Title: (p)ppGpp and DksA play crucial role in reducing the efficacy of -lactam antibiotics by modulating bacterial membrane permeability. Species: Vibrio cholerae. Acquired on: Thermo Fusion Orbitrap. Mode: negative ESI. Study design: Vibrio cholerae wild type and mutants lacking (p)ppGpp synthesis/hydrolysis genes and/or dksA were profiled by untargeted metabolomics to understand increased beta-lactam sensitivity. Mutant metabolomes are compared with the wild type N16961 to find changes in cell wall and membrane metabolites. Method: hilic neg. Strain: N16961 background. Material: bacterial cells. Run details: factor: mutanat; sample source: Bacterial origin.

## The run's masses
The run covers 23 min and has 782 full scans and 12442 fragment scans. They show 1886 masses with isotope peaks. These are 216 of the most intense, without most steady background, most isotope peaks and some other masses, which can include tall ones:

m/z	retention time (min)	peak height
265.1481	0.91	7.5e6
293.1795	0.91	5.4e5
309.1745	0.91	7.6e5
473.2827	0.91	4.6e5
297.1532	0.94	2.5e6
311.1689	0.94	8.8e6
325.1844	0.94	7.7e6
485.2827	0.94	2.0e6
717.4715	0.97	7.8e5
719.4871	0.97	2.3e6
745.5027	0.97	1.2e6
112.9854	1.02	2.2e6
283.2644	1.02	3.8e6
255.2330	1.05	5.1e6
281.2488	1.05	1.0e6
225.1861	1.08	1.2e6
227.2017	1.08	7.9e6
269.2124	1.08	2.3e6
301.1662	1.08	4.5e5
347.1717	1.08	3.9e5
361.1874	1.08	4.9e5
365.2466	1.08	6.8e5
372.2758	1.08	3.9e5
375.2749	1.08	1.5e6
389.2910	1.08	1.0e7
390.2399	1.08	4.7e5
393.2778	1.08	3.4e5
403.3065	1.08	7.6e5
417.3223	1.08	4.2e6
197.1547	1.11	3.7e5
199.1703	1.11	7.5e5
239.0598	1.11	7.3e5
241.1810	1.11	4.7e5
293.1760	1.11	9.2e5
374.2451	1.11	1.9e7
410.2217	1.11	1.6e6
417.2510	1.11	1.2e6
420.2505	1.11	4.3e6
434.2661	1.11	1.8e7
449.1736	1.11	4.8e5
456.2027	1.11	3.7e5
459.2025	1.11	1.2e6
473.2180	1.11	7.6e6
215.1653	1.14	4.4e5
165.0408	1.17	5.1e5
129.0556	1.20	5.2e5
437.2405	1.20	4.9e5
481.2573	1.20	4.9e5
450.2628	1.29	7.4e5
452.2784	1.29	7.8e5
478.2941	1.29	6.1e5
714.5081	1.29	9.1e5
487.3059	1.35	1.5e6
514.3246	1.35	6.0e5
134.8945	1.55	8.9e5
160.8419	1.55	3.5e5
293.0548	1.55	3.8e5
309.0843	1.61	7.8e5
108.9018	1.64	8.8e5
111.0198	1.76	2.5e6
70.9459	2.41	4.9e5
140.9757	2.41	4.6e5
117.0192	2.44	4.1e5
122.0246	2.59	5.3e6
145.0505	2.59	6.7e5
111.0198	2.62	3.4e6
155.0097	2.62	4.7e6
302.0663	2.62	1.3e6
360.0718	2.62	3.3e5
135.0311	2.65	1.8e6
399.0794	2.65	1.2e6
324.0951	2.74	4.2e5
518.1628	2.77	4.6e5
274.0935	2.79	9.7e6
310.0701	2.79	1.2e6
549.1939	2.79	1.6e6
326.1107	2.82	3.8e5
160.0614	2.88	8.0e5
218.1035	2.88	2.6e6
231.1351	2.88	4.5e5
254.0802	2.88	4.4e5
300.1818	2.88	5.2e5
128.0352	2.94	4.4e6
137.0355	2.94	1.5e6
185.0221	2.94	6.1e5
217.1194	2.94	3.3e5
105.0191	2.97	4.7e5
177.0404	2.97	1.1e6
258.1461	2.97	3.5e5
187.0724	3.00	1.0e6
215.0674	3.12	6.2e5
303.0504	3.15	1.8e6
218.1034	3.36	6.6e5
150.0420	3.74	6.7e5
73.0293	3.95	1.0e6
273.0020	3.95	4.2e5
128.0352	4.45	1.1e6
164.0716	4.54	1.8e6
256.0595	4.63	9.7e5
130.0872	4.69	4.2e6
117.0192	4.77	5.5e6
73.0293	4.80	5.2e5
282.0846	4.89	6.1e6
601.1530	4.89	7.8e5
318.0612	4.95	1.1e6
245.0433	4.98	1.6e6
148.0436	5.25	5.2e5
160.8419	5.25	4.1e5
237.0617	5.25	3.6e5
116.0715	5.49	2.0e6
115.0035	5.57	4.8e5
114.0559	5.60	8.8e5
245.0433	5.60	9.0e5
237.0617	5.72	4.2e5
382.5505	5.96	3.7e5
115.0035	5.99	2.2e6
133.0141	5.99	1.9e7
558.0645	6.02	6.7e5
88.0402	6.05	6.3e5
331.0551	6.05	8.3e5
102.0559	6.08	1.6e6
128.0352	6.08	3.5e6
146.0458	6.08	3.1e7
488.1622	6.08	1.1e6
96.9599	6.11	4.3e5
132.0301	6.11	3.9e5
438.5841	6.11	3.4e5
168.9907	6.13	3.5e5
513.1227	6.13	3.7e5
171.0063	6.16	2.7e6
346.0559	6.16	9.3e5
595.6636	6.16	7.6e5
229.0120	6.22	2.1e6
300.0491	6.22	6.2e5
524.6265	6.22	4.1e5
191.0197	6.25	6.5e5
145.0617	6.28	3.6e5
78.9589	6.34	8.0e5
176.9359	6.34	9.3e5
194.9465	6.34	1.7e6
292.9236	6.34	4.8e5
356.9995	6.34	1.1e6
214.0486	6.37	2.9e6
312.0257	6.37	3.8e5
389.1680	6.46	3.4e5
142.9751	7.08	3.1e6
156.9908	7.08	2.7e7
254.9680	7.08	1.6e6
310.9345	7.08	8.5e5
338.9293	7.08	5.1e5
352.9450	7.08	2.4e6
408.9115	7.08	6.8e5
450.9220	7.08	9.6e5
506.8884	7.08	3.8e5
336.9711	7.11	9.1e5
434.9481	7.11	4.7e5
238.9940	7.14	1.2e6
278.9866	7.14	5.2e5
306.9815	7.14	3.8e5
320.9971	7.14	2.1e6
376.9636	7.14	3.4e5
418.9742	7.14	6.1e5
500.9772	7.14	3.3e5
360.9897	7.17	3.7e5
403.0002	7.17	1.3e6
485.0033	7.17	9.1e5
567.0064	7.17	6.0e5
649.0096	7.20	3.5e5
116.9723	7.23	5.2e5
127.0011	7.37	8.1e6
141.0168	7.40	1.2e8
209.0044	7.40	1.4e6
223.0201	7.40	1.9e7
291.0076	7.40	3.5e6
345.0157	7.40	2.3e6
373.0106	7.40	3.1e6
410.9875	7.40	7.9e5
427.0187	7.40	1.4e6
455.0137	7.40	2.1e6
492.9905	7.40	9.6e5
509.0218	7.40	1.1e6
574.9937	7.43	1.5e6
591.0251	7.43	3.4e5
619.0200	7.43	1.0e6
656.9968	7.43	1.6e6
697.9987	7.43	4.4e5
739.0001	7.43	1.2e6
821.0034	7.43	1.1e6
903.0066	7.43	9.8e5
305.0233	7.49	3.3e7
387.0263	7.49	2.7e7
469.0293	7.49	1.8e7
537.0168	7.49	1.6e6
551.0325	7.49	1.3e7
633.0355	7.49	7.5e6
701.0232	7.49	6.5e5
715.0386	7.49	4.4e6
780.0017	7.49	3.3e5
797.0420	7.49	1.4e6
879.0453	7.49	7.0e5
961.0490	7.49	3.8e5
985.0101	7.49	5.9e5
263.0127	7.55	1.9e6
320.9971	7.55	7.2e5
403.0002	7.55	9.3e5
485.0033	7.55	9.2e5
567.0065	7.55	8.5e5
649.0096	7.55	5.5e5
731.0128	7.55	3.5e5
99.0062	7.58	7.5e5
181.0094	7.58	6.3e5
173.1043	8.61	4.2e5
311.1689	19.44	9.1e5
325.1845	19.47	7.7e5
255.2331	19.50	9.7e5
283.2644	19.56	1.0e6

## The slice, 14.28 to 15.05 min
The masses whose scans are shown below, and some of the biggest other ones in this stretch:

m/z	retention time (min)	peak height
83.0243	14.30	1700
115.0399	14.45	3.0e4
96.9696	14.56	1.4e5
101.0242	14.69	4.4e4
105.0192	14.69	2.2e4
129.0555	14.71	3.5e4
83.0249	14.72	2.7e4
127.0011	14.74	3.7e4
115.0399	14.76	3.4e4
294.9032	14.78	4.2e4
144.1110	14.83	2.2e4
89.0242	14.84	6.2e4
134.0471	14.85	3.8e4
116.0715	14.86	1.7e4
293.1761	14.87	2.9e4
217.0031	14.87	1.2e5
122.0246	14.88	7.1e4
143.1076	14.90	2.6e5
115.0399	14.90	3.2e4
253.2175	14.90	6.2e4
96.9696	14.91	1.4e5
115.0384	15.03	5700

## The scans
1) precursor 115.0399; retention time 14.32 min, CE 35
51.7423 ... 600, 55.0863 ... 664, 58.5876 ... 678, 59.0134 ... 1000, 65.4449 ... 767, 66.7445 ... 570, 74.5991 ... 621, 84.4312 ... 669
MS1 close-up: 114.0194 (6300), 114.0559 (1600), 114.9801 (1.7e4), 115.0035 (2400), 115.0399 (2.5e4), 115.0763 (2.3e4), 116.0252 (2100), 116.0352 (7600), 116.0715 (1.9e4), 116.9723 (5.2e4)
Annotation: Composition C5H7O3-; not identified further. A better scan would help confirm this. Some main peaks are unassigned, so the spectrum may be mixed. The spectrum may be mixed.

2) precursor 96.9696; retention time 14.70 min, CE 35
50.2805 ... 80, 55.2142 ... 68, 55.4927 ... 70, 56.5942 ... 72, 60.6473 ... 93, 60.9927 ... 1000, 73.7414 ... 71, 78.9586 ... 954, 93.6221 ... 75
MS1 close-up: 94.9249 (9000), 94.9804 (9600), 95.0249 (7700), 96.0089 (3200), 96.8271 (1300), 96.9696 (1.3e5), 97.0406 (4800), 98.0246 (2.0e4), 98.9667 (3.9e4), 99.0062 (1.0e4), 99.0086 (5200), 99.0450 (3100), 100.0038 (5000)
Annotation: CH2ClO3-; most likely CH3ClO3 as [M-H]-. No structure assigned. A better scan would help confirm this.
Candidates, with the chance of each:
chloromethanetriol, OC(O)(O)Cl as [M-H]-, p=0.28
Carbonic acid, O=C(O)O as [M+Cl]-, p=0.06
other, p=0.66
Annotated peaks:
m/z 78.9586 CClO2- (H2O lost)
m/z 60.9927 CHO3- (HCl lost)

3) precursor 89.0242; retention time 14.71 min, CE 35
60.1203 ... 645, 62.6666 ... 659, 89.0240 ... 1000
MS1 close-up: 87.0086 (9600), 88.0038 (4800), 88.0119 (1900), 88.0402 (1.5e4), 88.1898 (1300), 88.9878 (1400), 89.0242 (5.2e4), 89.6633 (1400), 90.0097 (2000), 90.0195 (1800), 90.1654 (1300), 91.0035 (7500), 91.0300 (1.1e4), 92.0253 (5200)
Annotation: Composition C3H5O3-; not identified further. May be an in-source fragment.

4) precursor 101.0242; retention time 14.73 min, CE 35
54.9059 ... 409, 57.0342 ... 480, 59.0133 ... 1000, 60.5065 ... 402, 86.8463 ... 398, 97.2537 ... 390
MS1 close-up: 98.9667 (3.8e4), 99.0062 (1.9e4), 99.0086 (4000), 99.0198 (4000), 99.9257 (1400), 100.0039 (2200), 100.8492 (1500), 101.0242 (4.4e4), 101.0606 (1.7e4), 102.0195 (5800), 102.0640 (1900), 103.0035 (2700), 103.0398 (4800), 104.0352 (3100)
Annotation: Ion formula probably C4H5O3-. Some main peaks are unassigned, so the spectrum may be mixed.

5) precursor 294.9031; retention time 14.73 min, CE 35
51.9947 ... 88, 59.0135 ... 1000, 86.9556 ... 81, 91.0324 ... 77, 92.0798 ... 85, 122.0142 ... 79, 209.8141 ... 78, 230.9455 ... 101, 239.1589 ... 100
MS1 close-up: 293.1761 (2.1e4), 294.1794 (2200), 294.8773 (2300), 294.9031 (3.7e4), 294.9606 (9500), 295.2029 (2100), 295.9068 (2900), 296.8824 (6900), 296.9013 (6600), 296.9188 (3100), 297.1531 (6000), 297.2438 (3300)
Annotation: Reads as salt cluster ion (C4H6O8ClK2-). A better scan would help confirm this.

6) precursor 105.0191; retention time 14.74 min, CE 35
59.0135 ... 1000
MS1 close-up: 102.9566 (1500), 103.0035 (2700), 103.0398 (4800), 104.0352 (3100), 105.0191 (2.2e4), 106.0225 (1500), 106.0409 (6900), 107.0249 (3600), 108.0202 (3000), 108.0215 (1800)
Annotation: Composition C3H5O4-; not identified further. A better scan would help confirm this.
Annotated peaks:
m/z 59.0135 C2H3O2- (CH2O2 lost)

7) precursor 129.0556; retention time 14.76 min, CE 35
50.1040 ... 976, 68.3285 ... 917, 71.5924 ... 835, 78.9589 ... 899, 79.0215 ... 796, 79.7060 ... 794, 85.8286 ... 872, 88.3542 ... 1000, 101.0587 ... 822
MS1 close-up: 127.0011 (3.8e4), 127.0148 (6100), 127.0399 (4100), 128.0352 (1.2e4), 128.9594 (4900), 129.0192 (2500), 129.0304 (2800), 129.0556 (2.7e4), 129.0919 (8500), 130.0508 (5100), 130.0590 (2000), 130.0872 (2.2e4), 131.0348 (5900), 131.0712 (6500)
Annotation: Composition C6H9O3-; not identified further. A better scan would help confirm this. Some main peaks are unassigned, so the spectrum may be mixed.

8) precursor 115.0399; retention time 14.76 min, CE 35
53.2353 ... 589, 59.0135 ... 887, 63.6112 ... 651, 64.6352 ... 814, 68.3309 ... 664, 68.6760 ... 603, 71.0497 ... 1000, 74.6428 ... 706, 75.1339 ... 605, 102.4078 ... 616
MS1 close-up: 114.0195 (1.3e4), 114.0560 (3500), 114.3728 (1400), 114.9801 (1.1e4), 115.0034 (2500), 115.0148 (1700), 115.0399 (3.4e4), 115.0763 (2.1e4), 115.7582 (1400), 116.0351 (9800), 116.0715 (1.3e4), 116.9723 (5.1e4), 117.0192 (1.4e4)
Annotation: C5H7O3-; most likely C5H8O3 as [M-H]-. No structure assigned. Some main peaks are unassigned, so the spectrum may be mixed. The spectrum may be mixed.

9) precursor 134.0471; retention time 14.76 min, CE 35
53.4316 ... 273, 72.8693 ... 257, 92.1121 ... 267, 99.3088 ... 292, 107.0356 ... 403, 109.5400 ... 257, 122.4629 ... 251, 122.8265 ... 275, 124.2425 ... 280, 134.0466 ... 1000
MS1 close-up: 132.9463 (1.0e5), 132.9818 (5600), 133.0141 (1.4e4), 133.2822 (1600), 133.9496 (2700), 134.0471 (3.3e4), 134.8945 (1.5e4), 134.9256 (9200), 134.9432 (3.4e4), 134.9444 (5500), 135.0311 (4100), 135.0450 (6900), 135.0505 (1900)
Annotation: Composition C5H4N5-; not identified further. A better scan would help confirm this. Some main peaks are unassigned, so the spectrum may be mixed.

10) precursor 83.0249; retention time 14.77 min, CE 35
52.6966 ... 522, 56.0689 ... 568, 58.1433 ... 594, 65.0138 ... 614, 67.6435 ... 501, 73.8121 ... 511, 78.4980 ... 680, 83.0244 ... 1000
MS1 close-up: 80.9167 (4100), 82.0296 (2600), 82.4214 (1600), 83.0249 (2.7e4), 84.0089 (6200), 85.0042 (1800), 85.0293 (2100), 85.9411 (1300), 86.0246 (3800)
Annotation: Ion formula probably C3H3N2O-. A better scan would help confirm this. Some main peaks are unassigned, so the spectrum may be mixed.

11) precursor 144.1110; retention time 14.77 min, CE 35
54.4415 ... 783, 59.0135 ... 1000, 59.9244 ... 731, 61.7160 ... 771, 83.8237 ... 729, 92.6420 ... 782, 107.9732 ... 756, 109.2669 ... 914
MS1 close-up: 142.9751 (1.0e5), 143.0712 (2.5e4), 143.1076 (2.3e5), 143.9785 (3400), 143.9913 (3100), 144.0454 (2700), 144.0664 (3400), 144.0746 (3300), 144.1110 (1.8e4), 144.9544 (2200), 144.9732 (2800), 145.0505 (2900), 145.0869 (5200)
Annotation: Ion formula probably C8H15O2-. What was isolated is the M+1 isotope of that ion.

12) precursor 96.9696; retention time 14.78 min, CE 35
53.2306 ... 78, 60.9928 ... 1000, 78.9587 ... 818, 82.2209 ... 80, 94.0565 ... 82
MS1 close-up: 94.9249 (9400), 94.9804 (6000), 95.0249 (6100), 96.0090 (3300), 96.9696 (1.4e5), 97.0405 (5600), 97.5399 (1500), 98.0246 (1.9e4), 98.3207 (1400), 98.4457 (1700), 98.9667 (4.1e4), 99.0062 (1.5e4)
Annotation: CH2ClO3-; most likely CH3ClO3 as [M-H]-. No structure assigned. A better scan would help confirm this.
Candidates, with the chance of each:
chloromethanetriol, OC(O)(O)Cl as [M-H]-, p=0.21
Carbonic acid, O=C(O)O as [M+Cl]-, p=0.08
other, p=0.71
Annotated peaks:
m/z 78.9587 CClO2- (H2O lost)
m/z 60.9928 CHO3- (HCl lost)

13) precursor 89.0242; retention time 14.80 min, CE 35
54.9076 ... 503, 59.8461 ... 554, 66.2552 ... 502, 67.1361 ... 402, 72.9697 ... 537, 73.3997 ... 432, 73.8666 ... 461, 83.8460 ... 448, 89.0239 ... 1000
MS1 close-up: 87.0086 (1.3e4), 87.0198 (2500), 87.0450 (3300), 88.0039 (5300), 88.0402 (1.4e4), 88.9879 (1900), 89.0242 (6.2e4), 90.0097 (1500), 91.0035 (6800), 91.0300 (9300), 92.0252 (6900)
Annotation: Composition C3H5O3-; not identified further. May be an in-source fragment. Some main peaks are unassigned, so the spectrum may be mixed.

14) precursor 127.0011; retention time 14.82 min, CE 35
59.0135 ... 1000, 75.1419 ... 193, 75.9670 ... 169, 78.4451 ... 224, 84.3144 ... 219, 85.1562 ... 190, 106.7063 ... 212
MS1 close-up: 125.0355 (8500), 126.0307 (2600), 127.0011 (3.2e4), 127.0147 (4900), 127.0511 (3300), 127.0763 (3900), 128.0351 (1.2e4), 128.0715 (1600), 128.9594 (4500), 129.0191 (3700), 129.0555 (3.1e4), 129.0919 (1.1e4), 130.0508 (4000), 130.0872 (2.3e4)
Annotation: Ion formula probably C3H4NaO4-. Another ion of the same compound would help confirm this. Some main peaks are unassigned, so the spectrum may be mixed.

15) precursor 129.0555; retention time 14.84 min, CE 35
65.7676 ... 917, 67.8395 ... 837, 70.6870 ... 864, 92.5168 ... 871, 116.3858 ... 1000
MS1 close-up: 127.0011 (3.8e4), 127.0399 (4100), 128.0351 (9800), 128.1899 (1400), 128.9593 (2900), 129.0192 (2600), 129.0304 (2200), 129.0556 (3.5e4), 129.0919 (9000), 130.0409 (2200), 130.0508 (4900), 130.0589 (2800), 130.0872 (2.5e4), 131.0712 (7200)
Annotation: Ion formula probably C6H9O3-. A better scan would help confirm this. Some main peaks are unassigned, so the spectrum may be mixed.

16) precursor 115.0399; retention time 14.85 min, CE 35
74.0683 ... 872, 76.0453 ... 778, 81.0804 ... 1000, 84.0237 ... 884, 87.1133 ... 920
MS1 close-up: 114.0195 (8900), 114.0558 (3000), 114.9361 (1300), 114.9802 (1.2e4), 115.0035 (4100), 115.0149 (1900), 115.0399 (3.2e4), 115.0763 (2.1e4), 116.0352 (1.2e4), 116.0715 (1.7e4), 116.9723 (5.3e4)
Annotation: Composition C5H7O3-; not identified further. A better scan would help confirm this. Some main peaks are unassigned, so the spectrum may be mixed. The spectrum may be mixed.

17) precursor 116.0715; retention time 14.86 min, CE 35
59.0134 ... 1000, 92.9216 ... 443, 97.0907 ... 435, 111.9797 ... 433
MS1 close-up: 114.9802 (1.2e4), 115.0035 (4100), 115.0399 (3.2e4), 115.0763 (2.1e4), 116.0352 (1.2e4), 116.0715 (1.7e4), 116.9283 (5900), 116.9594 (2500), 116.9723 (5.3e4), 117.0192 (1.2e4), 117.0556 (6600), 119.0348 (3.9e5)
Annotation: C5H10NO2-; most likely C5H11NO2 as [M-H]-. No structure assigned. Some main peaks are unassigned, so the spectrum may be mixed.

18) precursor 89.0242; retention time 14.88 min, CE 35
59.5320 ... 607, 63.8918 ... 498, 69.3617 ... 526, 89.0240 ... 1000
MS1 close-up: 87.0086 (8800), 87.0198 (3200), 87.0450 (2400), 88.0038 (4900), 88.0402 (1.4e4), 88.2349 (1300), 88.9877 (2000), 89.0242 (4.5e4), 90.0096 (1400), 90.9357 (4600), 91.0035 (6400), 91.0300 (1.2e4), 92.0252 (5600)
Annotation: Ion formula probably C3H5O3-. May be an in-source fragment. Some main peaks are unassigned, so the spectrum may be mixed.

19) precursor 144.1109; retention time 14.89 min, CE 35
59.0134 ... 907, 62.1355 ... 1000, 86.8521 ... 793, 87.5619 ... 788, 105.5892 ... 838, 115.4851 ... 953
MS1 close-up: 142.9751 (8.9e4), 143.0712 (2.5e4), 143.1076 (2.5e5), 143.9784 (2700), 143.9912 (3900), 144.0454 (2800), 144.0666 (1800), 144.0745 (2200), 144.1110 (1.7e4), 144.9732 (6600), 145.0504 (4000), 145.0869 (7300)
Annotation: Ion formula probably C8H15O2-. What was isolated is the M+1 isotope of that ion.

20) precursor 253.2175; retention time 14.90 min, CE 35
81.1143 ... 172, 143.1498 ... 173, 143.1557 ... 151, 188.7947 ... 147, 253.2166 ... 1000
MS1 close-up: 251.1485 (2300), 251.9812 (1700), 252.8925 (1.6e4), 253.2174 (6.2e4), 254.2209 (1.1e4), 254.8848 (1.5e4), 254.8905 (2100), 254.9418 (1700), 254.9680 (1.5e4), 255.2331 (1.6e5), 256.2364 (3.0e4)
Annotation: Ion formula probably C16H29O2-.

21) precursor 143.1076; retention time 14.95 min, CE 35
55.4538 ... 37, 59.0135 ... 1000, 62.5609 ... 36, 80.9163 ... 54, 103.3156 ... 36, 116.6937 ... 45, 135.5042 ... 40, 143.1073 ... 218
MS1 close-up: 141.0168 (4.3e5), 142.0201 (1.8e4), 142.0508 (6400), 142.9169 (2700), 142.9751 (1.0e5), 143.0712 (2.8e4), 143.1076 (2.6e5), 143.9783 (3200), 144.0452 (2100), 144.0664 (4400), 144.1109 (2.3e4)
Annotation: C8H15O2-; most likely C8H16O2 as [M-H]-. No structure assigned.
Candidates for C8H16O2 [M-H]-, with the chance of each:
octanoate, CCCCCCCC(=O)O, p=0.27
Hexyl acetate, CCCCCCOC(C)=O, p=0.06
other, p=0.67
Annotated peaks:
m/z 143.1073 C8H15O2- (precursor)
m/z 59.0135 C2H3O2- (C6H12 lost)

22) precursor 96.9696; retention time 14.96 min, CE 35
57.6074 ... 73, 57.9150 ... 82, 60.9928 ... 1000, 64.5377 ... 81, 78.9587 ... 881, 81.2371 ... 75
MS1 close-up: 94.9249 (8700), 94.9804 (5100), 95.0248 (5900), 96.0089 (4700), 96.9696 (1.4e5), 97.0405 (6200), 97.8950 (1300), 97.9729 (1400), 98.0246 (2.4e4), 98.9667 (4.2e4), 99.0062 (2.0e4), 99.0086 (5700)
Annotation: CH2ClO3-; most likely CH3ClO3 as [M-H]-. No structure assigned. A better scan would help confirm this.
Candidates, with the chance of each:
chloromethanetriol, OC(O)(O)Cl as [M-H]-, p=0.24
Carbonic acid, O=C(O)O as [M+Cl]-, p=0.07
other, p=0.69
Annotated peaks:
m/z 78.9587 CClO2- (H2O lost)
m/z 60.9928 CHO3- (HCl lost)

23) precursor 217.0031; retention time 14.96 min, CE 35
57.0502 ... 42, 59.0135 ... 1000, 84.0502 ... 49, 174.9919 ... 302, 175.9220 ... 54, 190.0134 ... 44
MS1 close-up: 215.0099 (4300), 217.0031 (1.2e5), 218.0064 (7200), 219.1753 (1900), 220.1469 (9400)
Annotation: Losses from the precursor: C2H2O to 174.9919. Ranked ion formulas (unconfirmed): C4H11O6P2-, score 0.16; C5H5N4O4S-, score 0.09.

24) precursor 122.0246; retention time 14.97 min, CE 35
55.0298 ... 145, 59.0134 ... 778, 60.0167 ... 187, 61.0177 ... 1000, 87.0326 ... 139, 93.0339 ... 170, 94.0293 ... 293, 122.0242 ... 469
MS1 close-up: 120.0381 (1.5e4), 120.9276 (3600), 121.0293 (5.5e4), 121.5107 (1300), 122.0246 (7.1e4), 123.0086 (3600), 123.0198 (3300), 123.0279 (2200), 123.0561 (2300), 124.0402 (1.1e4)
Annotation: C6H4NO2-; most likely C6H5NO2 as [M-H]-. No structure assigned.

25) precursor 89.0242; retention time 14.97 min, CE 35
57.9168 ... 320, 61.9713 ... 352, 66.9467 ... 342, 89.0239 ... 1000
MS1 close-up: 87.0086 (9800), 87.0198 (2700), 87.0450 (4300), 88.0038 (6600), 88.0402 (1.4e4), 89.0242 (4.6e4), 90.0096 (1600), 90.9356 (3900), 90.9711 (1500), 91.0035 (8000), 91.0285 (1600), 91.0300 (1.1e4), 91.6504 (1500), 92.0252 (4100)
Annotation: Composition C3H5O3-; not identified further. May be an in-source fragment. Some main peaks are unassigned, so the spectrum may be mixed.

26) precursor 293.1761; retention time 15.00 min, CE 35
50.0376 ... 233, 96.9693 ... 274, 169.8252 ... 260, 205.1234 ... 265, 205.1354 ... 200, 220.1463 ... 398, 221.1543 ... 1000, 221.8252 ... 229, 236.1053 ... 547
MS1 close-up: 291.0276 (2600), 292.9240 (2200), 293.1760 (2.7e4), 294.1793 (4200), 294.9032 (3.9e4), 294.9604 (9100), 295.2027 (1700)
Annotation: Composition C17H25O4-; not identified further.
Annotated peaks:
m/z 236.1053 C13H16O4-•
m/z 221.1543 C14H21O2- (C3H4O2 lost)
m/z 220.1463 C14H20O2-•
m/z 205.1234 C13H17O2- (C4H8O2 lost)

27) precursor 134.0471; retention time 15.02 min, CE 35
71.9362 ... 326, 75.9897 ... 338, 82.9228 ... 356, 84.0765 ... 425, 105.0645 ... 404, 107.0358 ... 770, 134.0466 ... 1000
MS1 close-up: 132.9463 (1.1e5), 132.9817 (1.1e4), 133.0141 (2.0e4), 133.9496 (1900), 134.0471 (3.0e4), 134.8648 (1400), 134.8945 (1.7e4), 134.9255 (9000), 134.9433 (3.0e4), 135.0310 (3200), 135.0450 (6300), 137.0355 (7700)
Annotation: Composition C5H4N5-; not identified further. Some main peaks are unassigned, so the spectrum may be mixed.

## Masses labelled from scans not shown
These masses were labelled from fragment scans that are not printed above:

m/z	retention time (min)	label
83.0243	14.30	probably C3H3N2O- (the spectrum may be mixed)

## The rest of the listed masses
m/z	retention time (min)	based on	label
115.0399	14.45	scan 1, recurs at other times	probably C5H7O3- (the spectrum may be mixed) (perhaps background, or a peak's tail)
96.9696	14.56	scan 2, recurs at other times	probably CH3ClO3 [M-H]- (perhaps background, or a peak's tail)
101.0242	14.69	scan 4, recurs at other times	tentatively C4H5O3- (the spectrum may be mixed) (perhaps background, or a peak's tail)
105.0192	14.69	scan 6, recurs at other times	probably C3H5O4- (perhaps background, or a peak's tail)
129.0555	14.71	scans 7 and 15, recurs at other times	probably C6H9O3- (the spectrum may be mixed) (perhaps background, or a peak's tail)
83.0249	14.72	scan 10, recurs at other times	tentatively C3H3N2O- (the spectrum may be mixed) (perhaps background, or a peak's tail)
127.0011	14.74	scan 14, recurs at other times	tentatively C3H4NaO4- (the spectrum may be mixed) (perhaps background, or a peak's tail)
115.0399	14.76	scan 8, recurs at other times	probably C5H8O3 [M-H]- (the spectrum may be mixed) (perhaps background, or a peak's tail)
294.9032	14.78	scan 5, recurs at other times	probably a salt cluster ion (perhaps background, or a peak's tail)
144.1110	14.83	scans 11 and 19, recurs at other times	perhaps an isotope peak of C8H15O2- (perhaps background, or a peak's tail)
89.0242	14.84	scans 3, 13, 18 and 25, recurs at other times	probably C3H5O3- (perhaps background, or a peak's tail)
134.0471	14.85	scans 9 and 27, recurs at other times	probably C5H4N5- (the spectrum may be mixed) (perhaps background, or a peak's tail)
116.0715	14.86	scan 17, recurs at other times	probably C5H11NO2 [M-H]- (the spectrum may be mixed) (perhaps background, or a peak's tail)
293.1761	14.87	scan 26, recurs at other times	C17H25O4- (perhaps background, or a peak's tail)
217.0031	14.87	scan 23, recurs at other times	unlabelled (perhaps background, or a peak's tail)
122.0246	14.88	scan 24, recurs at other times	probably C6H5NO2 [M-H]- (perhaps background, or a peak's tail)
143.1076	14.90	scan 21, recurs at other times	probably C8H16O2 [M-H]- (perhaps background, or a peak's tail)
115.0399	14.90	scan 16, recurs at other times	probably C5H7O3- (the spectrum may be mixed) (perhaps background, or a peak's tail)
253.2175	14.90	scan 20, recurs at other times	tentatively C16H29O2- (perhaps background, or a peak's tail)
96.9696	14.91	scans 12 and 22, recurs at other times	probably CH3ClO3 [M-H]- (perhaps background, or a peak's tail)
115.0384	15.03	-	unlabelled